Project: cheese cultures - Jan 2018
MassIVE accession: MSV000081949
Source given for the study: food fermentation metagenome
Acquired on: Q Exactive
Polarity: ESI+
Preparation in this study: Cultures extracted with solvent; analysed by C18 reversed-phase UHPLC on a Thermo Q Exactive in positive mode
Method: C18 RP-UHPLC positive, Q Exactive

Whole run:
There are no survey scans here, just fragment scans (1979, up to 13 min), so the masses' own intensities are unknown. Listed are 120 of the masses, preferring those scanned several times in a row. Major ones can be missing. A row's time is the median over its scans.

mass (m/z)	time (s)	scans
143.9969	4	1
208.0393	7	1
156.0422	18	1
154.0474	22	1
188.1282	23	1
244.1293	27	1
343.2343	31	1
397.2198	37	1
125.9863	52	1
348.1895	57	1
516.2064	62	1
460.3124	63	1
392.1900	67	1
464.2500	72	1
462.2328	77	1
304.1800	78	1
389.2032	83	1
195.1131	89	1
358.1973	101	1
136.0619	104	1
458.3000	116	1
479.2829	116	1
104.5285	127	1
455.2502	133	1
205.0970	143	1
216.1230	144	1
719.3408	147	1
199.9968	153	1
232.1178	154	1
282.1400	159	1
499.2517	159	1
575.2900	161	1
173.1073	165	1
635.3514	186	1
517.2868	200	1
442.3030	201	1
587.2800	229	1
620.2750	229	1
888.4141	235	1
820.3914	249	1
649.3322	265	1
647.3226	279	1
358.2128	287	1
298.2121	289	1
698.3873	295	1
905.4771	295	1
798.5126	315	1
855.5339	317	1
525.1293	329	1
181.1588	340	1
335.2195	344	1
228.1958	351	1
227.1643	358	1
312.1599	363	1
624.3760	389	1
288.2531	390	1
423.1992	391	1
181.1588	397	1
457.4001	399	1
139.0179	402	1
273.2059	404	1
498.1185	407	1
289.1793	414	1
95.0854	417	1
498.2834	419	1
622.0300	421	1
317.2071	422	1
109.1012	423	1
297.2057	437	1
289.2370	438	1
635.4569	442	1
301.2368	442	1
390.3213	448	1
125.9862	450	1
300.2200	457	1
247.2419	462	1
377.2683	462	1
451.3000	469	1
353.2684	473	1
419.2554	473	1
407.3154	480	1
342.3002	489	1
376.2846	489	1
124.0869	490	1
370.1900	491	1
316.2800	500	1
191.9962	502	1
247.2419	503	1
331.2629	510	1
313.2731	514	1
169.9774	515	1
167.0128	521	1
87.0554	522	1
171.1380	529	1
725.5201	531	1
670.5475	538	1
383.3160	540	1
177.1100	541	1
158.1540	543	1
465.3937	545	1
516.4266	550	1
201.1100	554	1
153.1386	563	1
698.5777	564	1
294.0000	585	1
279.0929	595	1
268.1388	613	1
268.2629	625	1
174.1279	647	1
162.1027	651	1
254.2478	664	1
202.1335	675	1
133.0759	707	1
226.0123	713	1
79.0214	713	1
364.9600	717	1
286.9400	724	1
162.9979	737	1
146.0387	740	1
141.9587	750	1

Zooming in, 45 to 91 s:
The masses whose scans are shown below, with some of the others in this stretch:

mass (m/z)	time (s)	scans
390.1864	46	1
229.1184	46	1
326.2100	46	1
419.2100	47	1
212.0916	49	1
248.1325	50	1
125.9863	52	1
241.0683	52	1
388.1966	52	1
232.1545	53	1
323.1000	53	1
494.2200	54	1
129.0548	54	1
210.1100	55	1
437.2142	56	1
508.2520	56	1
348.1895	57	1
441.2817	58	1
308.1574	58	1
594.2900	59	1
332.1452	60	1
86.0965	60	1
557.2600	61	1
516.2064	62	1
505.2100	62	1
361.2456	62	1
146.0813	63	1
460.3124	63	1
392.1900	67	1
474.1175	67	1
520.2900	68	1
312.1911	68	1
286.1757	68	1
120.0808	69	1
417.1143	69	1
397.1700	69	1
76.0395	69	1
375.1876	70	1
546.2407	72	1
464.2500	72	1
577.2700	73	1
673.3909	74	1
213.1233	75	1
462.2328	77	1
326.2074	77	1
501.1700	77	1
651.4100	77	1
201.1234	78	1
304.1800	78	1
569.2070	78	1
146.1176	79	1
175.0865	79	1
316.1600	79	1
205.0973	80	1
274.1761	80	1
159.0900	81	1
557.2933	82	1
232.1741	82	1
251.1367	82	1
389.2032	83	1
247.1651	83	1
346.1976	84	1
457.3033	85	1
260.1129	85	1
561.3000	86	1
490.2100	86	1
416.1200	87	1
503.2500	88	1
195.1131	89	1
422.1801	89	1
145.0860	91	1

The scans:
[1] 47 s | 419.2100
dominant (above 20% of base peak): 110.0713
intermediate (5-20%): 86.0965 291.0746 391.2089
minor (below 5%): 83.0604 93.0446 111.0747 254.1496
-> Fragments with one fitting formula: 110.0713 C5H8N3+, 86.0965 C5H12N+. Commonly read as 110.0713 (histidine immonium), 86.0965 (leucine or isoleucine immonium), though other structures fit.

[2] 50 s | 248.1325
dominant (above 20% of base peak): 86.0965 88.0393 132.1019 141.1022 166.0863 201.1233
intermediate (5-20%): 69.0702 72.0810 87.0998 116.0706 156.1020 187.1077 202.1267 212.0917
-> C11H22NO3S+; most likely C11H21NO3S as [M+H]+. No structure assigned. (p = 0.81).
Fragment ions: m/z 166.0863 C9H12NO2+ | m/z 156.1020 C8H14NO2+ (loss of C3H8OS) | m/z 132.1019 C6H14NO2+ | m/z 116.0706 C5H10NO2+ | m/z 88.0393 C3H6NO2+ | m/z 86.0965 C5H12N+ | m/z 72.0810 C4H10N+ | m/z 69.0702 C5H9+

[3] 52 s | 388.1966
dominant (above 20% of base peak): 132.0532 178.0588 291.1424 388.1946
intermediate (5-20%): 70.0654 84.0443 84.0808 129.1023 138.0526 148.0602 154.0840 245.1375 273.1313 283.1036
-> Tentative composition C17H27N5NaO4+. Another ion of the same compound would help confirm this. (p = 0.53).
Fragment ions: m/z 388.1946 precursor | m/z 291.1424 C12H20N4NaO3+ (loss of C5H7NO) | m/z 273.1313 C12H18N4NaO2+ | m/z 245.1375 C11H18N4NaO+ | m/z 178.0588 C6H9N3NaO2+ | m/z 154.0840 C6H13NNaO2+ | m/z 138.0526 C5H9NNaO2+ | m/z 132.0532 C5H7N3Na+ | m/z 129.1023 C6H13N2O+ | m/z 84.0808 C5H10N+ | m/z 84.0443 C4H6NO+ | m/z 70.0654 C4H8N+

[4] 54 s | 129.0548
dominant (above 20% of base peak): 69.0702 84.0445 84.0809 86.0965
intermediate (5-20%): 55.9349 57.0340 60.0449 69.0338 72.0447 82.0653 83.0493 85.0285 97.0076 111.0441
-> Precursor loses CH2O2 to 83.0493, C2H4O2 to 69.0338. Fragments with one fitting formula: 111.0441 C6H7O2+, 85.0285 C4H5O2+, 84.0445 C4H6NO+, 83.0493 C5H7O+, 72.0447 C3H6NO+, 69.0702 C5H9+, 69.0338 C4H5O+, 60.0449 C2H6NO+, 57.0340 C3H5O+. Commonly read as 84.0445 (glutamate or glutamine fragment), though other structures fit.

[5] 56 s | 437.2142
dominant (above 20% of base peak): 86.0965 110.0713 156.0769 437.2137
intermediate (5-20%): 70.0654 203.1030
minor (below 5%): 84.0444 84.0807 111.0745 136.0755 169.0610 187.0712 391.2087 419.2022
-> Ion formula C19H29N6O6+; adduct and structure open. (p = 0.96).
Fragment ions: m/z 437.2137 precursor | m/z 203.1030 C8H15N2O4+ | m/z 156.0769 C6H10N3O2+ | m/z 110.0713 C5H8N3+ | m/z 86.0965 C5H12N+ | m/z 70.0654 C4H8N+

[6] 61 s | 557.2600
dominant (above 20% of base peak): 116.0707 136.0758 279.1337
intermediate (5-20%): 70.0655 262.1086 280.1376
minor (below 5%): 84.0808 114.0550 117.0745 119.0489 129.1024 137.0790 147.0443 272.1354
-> Ion formula C28H37N4O8+; adduct and structure open. (p = 0.99). Class: Carboxylic acids and derivatives.
Fragment ions: m/z 279.1337 C14H19N2O4+ | m/z 136.0758 C8H10NO+ | m/z 116.0707 C5H10NO2+ | m/z 70.0655 C4H8N+

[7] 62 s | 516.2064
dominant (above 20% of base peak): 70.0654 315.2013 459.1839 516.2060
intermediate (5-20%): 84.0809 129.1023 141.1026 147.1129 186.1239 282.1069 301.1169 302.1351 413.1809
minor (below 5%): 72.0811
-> Tentative composition C22H31N5NaO8+. Another ion of the same compound would help confirm this. (p = 0.71).
Fragment ions: m/z 516.2060 precursor | m/z 459.1839 C20H28N4NaO7+ (loss of C2H3NO) | m/z 282.1069 C10H17N3NaO5+ | m/z 186.1239 C8H16N3O2+ | m/z 147.1129 C6H15N2O2+ | m/z 141.1026 C7H13N2O+ | m/z 129.1023 C6H13N2O+ | m/z 84.0809 C5H10N+ | m/z 72.0811 C4H10N+ | m/z 70.0654 C4H8N+

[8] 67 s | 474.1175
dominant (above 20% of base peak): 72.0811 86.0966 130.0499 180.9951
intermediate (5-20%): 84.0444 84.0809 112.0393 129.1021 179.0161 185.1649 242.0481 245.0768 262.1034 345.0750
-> C18H24N3O10S+; most likely C18H23N3O10S as [M+H]+. No structure assigned. (p = 0.90).
Possible structures for C18H23N3O10S [M+H]+ (probability): NC(CCC(=O)NC(CSc1cc(CC(=O)O)cc(O)c1O)C(=O)NCC(=O)O)C(=O)O (in silico), p=0.12 | NC(CCC(=O)NC(CSc1cc(C(O)C(=O)O)ccc1O)C(=O)NCC(=O)O)C(=O)O (in silico), p=0.05 | other, p=0.83
Fragment ions: m/z 345.0750 C13H17N2O7S+ | m/z 262.1034 C9H16N3O6+ | m/z 245.0768 C9H13N2O6+ | m/z 242.0481 C10H12NO4S+ | m/z 180.9951 C8H5O3S+ | m/z 179.0161 C9H7O2S+ | m/z 130.0499 C5H8NO3+ | m/z 129.1021 C6H13N2O+ | m/z 112.0393 C5H6NO2+ | m/z 86.0966 C5H12N+ | m/z 84.0809 C5H10N+ | m/z 84.0444 C4H6NO+ | m/z 72.0811 C4H10N+

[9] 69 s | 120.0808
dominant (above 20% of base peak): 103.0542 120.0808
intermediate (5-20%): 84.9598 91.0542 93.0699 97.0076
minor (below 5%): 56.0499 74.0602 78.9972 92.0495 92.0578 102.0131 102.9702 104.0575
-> Ion formula C8H10N+; adduct and structure open. (p = 1.00).
Fragment ions: m/z 120.0808 precursor | m/z 103.0542 C8H7+ (loss of NH3) | m/z 93.0699 C7H9+ (loss of HCN) | m/z 92.0495 C6H6N+ (loss of C2H4) | m/z 91.0542 C7H7+ (loss of CH3N) | m/z 56.0499 C3H6N+ (loss of C5H4)

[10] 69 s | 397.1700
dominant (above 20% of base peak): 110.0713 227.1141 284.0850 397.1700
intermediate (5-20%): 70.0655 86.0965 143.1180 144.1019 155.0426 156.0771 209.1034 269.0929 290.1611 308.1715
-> C15H26N4NaO7+; most likely C15H26N4O7 as [M+Na]+. No structure assigned. Another ion of the same compound would help confirm this. (p = 0.93).
Fragment ions: m/z 397.1700 precursor | m/z 308.1715 C13H26NO7+ (loss of C2N3Na) | m/z 290.1611 C13H24NO6+ | m/z 284.0850 C9H15N3NaO6+ | m/z 227.1141 C9H15N4O3+ | m/z 209.1034 C9H13N4O2+ | m/z 156.0771 C6H10N3O2+ | m/z 155.0426 C4H8N2NaO3+ | m/z 144.1019 C7H14NO2+ | m/z 143.1180 C7H15N2O+ | m/z 110.0713 C5H8N3+ | m/z 86.0965 C5H12N+ | m/z 70.0655 C4H8N+

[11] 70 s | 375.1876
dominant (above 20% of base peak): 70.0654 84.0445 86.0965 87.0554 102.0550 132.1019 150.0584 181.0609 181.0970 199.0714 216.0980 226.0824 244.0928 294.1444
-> Appears at about the same time as scan 10, and together they fit one molecule, C15H26N4O7, as [M+Na]+ there and [M+H]+ here. The ion is then C15H27N4O7+.
Possible structures for C15H26N4O7 [M+H]+ (probability): Asn-Glu-Ile, CCC(C)C(NC(=O)C(CCC(=O)O)NC(=O)C(N)CC(N)=O)C(=O)O, p=0.09 | Asn-Glu-Leu, CC(C)CC(NC(=O)C(CCC(=O)O)NC(=O)C(N)CC(N)=O)C(=O)O, p=0.06 | other, p=0.85
Fragment ions: m/z 294.1444 C14H20N3O4+ | m/z 244.0928 C9H14N3O5+ | m/z 226.0824 C9H12N3O4+ | m/z 216.0980 C8H14N3O4+ | m/z 199.0714 C8H11N2O4+ | m/z 181.0970 C9H13N2O2+ | m/z 181.0609 C8H9N2O3+ | m/z 132.1019 C6H14NO2+ | m/z 102.0550 C4H8NO2+ | m/z 87.0554 C3H7N2O+ | m/z 86.0965 C5H12N+ | m/z 84.0445 C4H6NO+ | m/z 70.0654 C4H8N+

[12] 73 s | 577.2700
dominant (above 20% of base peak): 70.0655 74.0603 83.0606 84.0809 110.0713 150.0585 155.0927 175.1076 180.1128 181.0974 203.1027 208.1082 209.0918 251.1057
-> Fragments with one fitting formula: 155.0927 C6H11N4O+, 110.0713 C5H8N3+, 84.0809 C5H10N+, 83.0606 C4H7N2+, 74.0603 C3H8NO+, 70.0655 C4H8N+. Commonly read as 110.0713 (histidine immonium), 84.0809 (lysine or pipecolate immonium), 70.0655 (proline immonium), though other structures fit.

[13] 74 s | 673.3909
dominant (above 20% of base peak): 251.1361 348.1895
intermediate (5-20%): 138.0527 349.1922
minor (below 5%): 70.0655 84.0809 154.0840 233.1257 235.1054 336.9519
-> Ion formula C32H54N6NaO8+; adduct and structure open. (p = 0.99). Class: Polypeptides.
Fragment ions: m/z 348.1895 C16H27N3NaO4+ | m/z 138.0527 C5H9NNaO2+

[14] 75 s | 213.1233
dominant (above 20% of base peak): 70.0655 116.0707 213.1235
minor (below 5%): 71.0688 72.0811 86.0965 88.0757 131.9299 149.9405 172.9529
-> C10H17N2O3+; most likely C10H16N2O3 as [M+H]+. No structure assigned. (p = 0.96). Class: Carboxylic acids and derivatives.
Possible structures for C10H16N2O3 [M+H]+ (probability): Pro-Pro, O=C(O)C1CCCN1C(=O)C1CCCN1, p=0.60 | other, p=0.40
Fragment ions: m/z 213.1235 precursor | m/z 116.0707 C5H10NO2+ (loss of C5H7NO) | m/z 86.0965 C5H12N+ | m/z 70.0655 C4H8N+

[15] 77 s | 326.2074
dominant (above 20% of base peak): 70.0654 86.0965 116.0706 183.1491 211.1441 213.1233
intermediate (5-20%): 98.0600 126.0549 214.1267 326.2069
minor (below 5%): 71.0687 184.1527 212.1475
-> Ion formula C16H28N3O4+; adduct and structure open. (p = 1.00).
Fragment ions: m/z 326.2069 precursor | m/z 213.1233 C10H17N2O3+ | m/z 211.1441 C11H19N2O2+ | m/z 183.1491 C10H19N2O+ | m/z 126.0549 C6H8NO2+ | m/z 116.0706 C5H10NO2+ | m/z 98.0600 C5H8NO+ | m/z 86.0965 C5H12N+ | m/z 70.0654 C4H8N+

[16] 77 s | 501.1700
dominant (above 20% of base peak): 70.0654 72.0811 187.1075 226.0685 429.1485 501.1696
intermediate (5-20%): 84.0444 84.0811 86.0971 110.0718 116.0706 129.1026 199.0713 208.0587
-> Fragments with one fitting formula: 129.1026 C6H13N2O+, 116.0706 C5H10NO2+, 86.0971 C5H12N+, 84.0811 C5H10N+, 84.0444 C4H6NO+, 72.0811 C4H10N+, 70.0654 C4H8N+. Commonly read as 70.0654 (proline immonium), though other structures fit.

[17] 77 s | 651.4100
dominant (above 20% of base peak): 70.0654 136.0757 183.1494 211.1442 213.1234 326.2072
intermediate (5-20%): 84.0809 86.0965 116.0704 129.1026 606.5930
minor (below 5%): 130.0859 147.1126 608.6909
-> Ion formula C32H55N6O8+; adduct and structure open. (p = 0.99). Class: Polypeptides.
Fragment ions: m/z 326.2072 C16H28N3O4+ | m/z 213.1234 C10H17N2O3+ | m/z 211.1442 C11H19N2O2+ | m/z 183.1494 C10H19N2O+ | m/z 147.1126 C6H15N2O2+ | m/z 136.0757 C8H10NO+ | m/z 130.0859 C6H12NO2+ | m/z 129.1026 C6H13N2O+ | m/z 116.0704 C5H10NO2+ | m/z 86.0965 C5H12N+ | m/z 84.0809 C5H10N+ | m/z 70.0654 C4H8N+

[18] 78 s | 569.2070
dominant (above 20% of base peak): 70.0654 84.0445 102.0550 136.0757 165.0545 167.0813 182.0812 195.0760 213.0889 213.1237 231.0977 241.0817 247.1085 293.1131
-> C24H33N4O12+; most likely C24H32N4O12 as [M+H]+. No structure assigned. (p = 1.00).
Possible structures for C24H32N4O12 [M+H]+ (probability): NC(CCC(=O)O)C(=O)NC(CCC(=O)O)C(=O)NC(CCC(=O)O)C(=O)NC(Cc1ccc(O)cc1)C(=O)O (in silico), p=0.15 | other, p=0.85
Fragment ions: m/z 293.1131 C14H17N2O5+ | m/z 247.1085 C13H15N2O3+ | m/z 241.0817 C10H13N2O5+ | m/z 231.0977 C9H15N2O5+ | m/z 213.1237 C10H17N2O3+ | m/z 213.0889 C12H11N3O+• | m/z 195.0760 C9H11N2O3+ | m/z 182.0812 C9H12NO3+ | m/z 167.0813 C8H11N2O2+ | m/z 165.0545 C9H9O3+ | m/z 136.0757 C8H10NO+ | m/z 102.0550 C4H8NO2+ | m/z 84.0445 C4H6NO+ | m/z 70.0654 C4H8N+

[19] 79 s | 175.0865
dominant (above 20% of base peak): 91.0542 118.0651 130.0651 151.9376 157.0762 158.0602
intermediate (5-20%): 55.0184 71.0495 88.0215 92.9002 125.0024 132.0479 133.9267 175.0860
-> C10H11N2O+; most likely C10H10N2O as [M+H]+. No structure assigned. (p = 0.94).
Possible structures for C10H10N2O [M+H]+ (probability): 2-amino-1-(1H-indol-3-yl)ethanone, NCC(=O)c1c[nH]c2ccccc12, p=0.33 | other, p=0.67
Fragment ions: m/z 175.0860 precursor | m/z 158.0602 C10H8NO+ (loss of NH3) | m/z 157.0762 C10H9N2+ (loss of H2O) | m/z 130.0651 C9H8N+ (loss of CH3NO) | m/z 118.0651 C8H8N+ (loss of C2H3NO) | m/z 91.0542 C7H7+ (loss of C3H4N2O) | m/z 71.0495 C4H7O+ | m/z 55.0184 C3H3O+

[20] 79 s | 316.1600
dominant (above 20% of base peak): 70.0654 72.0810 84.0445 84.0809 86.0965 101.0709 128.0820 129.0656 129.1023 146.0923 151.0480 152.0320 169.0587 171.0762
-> [M+H]+ of C12H21N5O5; a weak lead is N2-Acetyl-glutaminyl-glutamamide, CC(=O)NC(CCC(N)=O)C(=O)NC(CCC(N)=O)C(N)=O or something close to it. (p = 0.56).
Fragment ions: m/z 171.0762 C7H11N2O3+ | m/z 169.0587 C5H7N5O2+• | m/z 152.0320 C5H4N4O2+• | m/z 146.0923 C5H12N3O2+ | m/z 129.1023 C6H13N2O+ | m/z 129.0656 C5H9N2O2+ | m/z 128.0820 C5H10N3O+ | m/z 101.0709 C4H9N2O+ | m/z 86.0965 C5H12N+ | m/z 84.0809 C5H10N+ | m/z 84.0445 C4H6NO+ | m/z 72.0810 C4H10N+ | m/z 70.0654 C4H8N+

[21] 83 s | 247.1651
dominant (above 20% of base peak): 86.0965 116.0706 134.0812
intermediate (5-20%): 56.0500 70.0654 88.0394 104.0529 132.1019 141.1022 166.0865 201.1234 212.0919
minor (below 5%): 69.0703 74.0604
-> Ion formula C11H23N2O4+; adduct and structure open. (p = 1.00).
Fragment ions: m/z 201.1234 C9H17N2O3+ (loss of C2H6O) | m/z 166.0865 C9H12NO2+ | m/z 141.1022 C7H13N2O+ | m/z 134.0812 C5H12NO3+ | m/z 132.1019 C6H14NO2+ | m/z 116.0706 C5H10NO2+ | m/z 88.0394 C3H6NO2+ | m/z 86.0965 C5H12N+ | m/z 74.0604 C3H8NO+ | m/z 70.0654 C4H8N+ | m/z 69.0703 C5H9+ | m/z 56.0500 C3H6N+

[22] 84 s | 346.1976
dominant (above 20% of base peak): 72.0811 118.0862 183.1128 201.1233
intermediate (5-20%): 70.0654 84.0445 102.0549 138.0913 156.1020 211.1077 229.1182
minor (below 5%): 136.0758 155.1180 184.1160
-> [M+H]+ of C15H27N3O6; a weak lead is Glu-Val-Val, CC(C)C(NC(=O)C(NC(=O)C(N)CCC(=O)O)C(C)C)C(=O)O or something close to it. (p = 0.60).
Fragment ions: m/z 229.1182 C10H17N2O4+ | m/z 211.1077 C10H15N2O3+ | m/z 201.1233 C9H17N2O3+ | m/z 183.1128 C9H15N2O2+ | m/z 156.1020 C8H14NO2+ | m/z 155.1180 C8H15N2O+ | m/z 138.0913 C8H12NO+ | m/z 136.0758 C8H10NO+ | m/z 118.0862 C5H12NO2+ | m/z 102.0549 C4H8NO2+ | m/z 84.0445 C4H6NO+ | m/z 72.0811 C4H10N+ | m/z 70.0654 C4H8N+

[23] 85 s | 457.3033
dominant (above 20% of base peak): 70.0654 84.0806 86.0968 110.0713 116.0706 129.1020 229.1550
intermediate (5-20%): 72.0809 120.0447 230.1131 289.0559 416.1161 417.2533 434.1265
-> Ion formula C22H41N4O6+; adduct and structure open. (p = 0.99).
Fragment ions: m/z 230.1131 C9H16N3O4+ | m/z 229.1550 C11H21N2O3+ | m/z 129.1020 C6H13N2O+ | m/z 120.0447 C7H6NO+ | m/z 116.0706 C5H10NO2+ | m/z 110.0713 C5H8N3+ | m/z 86.0968 C5H12N+ | m/z 84.0806 C5H10N+ | m/z 72.0809 C4H10N+ | m/z 70.0654 C4H8N+

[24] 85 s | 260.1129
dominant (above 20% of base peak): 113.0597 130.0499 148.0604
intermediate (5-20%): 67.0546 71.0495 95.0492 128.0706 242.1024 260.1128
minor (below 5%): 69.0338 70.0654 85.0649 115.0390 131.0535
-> C11H18NO6+; most likely C11H17NO6 as [M+H]+. No structure assigned. (p = 0.80).
Fragment ions: m/z 260.1128 precursor | m/z 242.1024 C11H16NO5+ (loss of H2O) | m/z 148.0604 C5H10NO4+ | m/z 130.0499 C5H8NO3+ | m/z 128.0706 C6H10NO2+ | m/z 115.0390 C5H7O3+ | m/z 113.0597 C6H9O2+ | m/z 95.0492 C6H7O+ | m/z 71.0495 C4H7O+ | m/z 70.0654 C4H8N+ | m/z 69.0338 C4H5O+ | m/z 67.0546 C5H7+

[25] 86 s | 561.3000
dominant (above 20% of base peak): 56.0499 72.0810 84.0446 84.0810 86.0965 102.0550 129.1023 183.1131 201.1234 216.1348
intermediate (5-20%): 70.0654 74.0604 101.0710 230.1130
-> Fragments with one fitting formula: 129.1023 C6H13N2O+, 102.0550 C4H8NO2+, 101.0710 C4H9N2O+, 86.0965 C5H12N+, 84.0810 C5H10N+, 84.0446 C4H6NO+, 74.0604 C3H8NO+, 72.0810 C4H10N+, 70.0654 C4H8N+, 56.0499 C3H6N+. Commonly read as 86.0965 (leucine or isoleucine immonium), 84.0810 (lysine or pipecolate immonium), 84.0446 (glutamate or glutamine fragment), though other structures fit.

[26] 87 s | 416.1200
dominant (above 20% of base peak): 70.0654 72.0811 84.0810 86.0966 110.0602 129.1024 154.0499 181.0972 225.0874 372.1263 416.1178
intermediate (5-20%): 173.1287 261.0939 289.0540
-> Candidate ion formulas, none certain: C18H18N5O7+ 0.22. Fragments with one fitting formula: 173.1287 C8H17N2O2+, 154.0499 C7H8NO3+, 129.1024 C6H13N2O+, 110.0602 C6H8NO+, 86.0966 C5H12N+, 84.0810 C5H10N+, 72.0811 C4H10N+, 70.0654 C4H8N+. Commonly read as 86.0966 (leucine or isoleucine immonium), 84.0810 (lysine or pipecolate immonium), 70.0654 (proline immonium), though other structures fit.

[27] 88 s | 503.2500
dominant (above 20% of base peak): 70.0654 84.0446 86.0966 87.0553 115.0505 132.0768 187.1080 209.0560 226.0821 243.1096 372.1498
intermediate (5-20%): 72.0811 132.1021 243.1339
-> Candidate ion formulas, none certain: C25H35N4O7+ 0.19. Fragments with one fitting formula: 132.1021 C6H14NO2+, 115.0505 C4H7N2O2+, 87.0553 C3H7N2O+, 86.0966 C5H12N+, 84.0446 C4H6NO+, 72.0811 C4H10N+, 70.0654 C4H8N+. Commonly read as 84.0446 (glutamate or glutamine fragment), 70.0654 (proline immonium), though other structures fit.

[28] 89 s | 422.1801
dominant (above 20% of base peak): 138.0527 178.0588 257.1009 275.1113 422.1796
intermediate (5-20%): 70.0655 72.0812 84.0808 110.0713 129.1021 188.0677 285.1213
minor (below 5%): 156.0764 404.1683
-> [M+Na]+ of C20H25N5O4; a weak lead is NC(Cc1cnc[nH]1)C(=O)N1CCCC1C(=O)NC(Cc1ccccc1)C(=O)O or something close to it. Another ion of the same compound would help confirm this. (p = 0.52).
Fragment ions: m/z 422.1796 precursor | m/z 404.1683 C20H23N5NaO3+ (loss of H2O) | m/z 285.1213 C14H18N2NaO3+ | m/z 275.1113 C11H16N4NaO3+ | m/z 257.1009 C11H14N4NaO2+ | m/z 188.0677 C9H11NNaO2+ | m/z 178.0588 C6H9N3NaO2+ | m/z 156.0764 C6H10N3O2+ | m/z 138.0527 C5H9NNaO2+ | m/z 129.1021 C6H13N2O+ | m/z 110.0713 C5H8N3+ | m/z 84.0808 C5H10N+ | m/z 72.0812 C4H10N+ | m/z 70.0655 C4H8N+

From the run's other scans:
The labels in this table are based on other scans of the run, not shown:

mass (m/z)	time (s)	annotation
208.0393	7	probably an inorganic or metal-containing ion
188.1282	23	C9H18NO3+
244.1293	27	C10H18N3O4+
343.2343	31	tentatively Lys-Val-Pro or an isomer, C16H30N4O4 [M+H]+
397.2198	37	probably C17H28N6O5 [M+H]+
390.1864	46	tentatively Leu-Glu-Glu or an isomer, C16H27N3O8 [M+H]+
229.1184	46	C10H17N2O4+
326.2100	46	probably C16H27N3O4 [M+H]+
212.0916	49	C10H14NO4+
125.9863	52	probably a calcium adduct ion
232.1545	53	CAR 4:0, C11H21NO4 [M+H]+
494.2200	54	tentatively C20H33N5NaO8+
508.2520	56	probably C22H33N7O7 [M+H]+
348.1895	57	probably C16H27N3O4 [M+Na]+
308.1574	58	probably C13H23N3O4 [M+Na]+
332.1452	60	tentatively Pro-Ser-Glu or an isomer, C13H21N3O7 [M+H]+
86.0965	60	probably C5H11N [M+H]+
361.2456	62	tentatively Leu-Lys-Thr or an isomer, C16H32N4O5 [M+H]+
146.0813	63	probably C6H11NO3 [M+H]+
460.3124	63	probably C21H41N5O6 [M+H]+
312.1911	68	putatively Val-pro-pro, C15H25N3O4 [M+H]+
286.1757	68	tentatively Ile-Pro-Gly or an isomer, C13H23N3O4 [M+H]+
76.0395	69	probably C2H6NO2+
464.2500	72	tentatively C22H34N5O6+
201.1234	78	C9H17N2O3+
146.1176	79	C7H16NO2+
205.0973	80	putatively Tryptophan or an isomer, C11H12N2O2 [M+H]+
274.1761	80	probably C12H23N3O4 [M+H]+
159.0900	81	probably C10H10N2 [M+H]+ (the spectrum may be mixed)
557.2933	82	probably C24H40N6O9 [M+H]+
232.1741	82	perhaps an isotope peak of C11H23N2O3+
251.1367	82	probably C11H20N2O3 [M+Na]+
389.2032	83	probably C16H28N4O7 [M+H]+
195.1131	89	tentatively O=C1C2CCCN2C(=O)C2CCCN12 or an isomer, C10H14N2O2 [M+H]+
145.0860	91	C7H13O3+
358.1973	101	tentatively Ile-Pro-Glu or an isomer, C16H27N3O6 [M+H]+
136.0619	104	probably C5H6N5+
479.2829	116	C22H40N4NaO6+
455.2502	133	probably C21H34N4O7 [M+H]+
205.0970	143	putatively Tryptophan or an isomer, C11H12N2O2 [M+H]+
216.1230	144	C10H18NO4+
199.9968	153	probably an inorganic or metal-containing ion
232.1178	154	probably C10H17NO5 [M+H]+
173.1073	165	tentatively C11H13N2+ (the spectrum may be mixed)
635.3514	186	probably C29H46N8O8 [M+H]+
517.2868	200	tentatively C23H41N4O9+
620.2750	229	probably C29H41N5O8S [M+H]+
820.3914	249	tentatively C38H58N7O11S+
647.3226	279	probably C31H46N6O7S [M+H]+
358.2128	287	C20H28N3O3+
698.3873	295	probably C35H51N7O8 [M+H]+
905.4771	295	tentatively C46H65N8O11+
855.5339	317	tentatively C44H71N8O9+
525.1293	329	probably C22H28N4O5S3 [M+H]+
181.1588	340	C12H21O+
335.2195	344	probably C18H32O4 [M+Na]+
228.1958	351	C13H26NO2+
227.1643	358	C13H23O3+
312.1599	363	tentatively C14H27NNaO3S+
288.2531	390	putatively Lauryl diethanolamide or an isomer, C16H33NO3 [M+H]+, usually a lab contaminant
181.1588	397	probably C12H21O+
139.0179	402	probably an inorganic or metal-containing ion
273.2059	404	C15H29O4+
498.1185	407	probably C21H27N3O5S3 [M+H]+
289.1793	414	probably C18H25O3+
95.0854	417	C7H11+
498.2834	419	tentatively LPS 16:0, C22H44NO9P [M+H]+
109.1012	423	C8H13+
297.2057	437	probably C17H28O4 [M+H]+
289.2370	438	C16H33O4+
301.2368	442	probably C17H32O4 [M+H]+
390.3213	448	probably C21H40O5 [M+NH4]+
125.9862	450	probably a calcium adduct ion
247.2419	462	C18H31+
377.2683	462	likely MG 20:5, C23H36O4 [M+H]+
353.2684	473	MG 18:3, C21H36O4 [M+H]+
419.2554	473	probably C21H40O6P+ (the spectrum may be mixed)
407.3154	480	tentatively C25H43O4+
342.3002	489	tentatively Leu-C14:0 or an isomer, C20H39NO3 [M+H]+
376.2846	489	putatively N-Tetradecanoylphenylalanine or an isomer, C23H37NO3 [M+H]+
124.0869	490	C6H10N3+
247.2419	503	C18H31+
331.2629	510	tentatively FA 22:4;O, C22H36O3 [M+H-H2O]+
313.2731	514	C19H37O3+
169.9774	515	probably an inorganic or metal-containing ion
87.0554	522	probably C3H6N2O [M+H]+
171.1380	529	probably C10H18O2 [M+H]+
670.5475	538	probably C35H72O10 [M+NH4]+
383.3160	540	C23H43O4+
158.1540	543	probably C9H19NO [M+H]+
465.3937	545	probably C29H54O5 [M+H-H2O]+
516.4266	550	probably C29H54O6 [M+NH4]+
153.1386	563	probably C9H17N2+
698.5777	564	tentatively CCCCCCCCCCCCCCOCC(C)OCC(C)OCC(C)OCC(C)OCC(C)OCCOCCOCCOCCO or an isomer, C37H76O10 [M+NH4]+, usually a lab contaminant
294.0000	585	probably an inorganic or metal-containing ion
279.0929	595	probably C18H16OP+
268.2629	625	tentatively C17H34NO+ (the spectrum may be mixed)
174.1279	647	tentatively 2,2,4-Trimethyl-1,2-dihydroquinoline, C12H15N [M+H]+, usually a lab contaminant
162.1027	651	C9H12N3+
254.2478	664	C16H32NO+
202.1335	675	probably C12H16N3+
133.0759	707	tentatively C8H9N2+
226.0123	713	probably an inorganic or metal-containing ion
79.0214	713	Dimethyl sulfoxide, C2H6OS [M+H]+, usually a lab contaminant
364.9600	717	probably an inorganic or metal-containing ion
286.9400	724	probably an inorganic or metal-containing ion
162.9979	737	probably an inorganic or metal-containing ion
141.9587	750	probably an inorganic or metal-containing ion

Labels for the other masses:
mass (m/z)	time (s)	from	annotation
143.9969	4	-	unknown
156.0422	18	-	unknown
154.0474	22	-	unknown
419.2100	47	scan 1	unknown
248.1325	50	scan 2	probably C11H21NO3S [M+H]+
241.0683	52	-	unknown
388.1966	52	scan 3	tentatively C17H27N5NaO4+
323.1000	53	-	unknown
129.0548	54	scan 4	unknown
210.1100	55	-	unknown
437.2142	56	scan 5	C19H29N6O6+
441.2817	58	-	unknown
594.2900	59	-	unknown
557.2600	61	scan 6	C28H37N4O8+
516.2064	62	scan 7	tentatively C22H31N5NaO8+
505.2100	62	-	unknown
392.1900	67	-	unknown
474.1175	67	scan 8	probably C18H23N3O10S [M+H]+
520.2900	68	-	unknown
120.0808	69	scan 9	C8H10N+
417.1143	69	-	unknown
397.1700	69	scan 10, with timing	probably [M+Na]+ of the molecule that gives 375.1876 (C15H26N4O7)
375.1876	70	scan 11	probably C15H26N4O7 [M+H]+
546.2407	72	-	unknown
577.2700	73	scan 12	unknown
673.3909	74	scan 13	C32H54N6NaO8+
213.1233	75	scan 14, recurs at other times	probably C10H16N2O3 [M+H]+ (perhaps background, or a peak's tail)
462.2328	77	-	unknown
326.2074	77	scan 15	C16H28N3O4+
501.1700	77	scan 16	unknown
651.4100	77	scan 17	C32H55N6O8+
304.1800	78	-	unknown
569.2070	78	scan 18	probably C24H32N4O12 [M+H]+
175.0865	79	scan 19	probably C10H10N2O [M+H]+
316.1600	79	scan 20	tentatively N2-Acetyl-glutaminyl-glutamamide or an isomer, C12H21N5O5 [M+H]+
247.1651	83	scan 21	C11H23N2O4+
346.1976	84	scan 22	tentatively Glu-Val-Val or an isomer, C15H27N3O6 [M+H]+
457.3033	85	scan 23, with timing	probably [2M+H]+ of the molecule that gives 251.1367 (C11H20N2O3)
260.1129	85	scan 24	probably C11H17NO6 [M+H]+
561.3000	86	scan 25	unknown
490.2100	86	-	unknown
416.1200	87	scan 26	unknown
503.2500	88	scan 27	unknown
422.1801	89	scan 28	tentatively NC(Cc1cnc[nH]1)C(=O)N1CCCC1C(=O)NC(Cc1ccccc1)C(=O)O or an isomer, C20H25N5O4 [M+Na]+
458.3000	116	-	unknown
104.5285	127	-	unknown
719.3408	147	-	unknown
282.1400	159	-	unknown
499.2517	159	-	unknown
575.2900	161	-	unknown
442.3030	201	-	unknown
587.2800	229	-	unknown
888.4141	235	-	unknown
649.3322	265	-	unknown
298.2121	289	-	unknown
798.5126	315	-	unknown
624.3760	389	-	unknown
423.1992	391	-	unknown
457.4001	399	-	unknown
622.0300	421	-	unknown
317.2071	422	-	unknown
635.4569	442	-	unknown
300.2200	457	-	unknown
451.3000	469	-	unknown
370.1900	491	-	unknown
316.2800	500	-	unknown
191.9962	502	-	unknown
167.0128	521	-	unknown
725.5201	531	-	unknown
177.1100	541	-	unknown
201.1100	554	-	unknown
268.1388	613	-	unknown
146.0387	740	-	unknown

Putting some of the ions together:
- At 70 s, 2 masses probably come from one molecule, C15H26N4O7: 375.1876 [M+H]+ and 397.1700 [M+Na]+.
- At 82 s, 2 masses probably come from one molecule, C11H20N2O3: 251.1367 [M+Na]+ and 457.3033 [2M+H]+.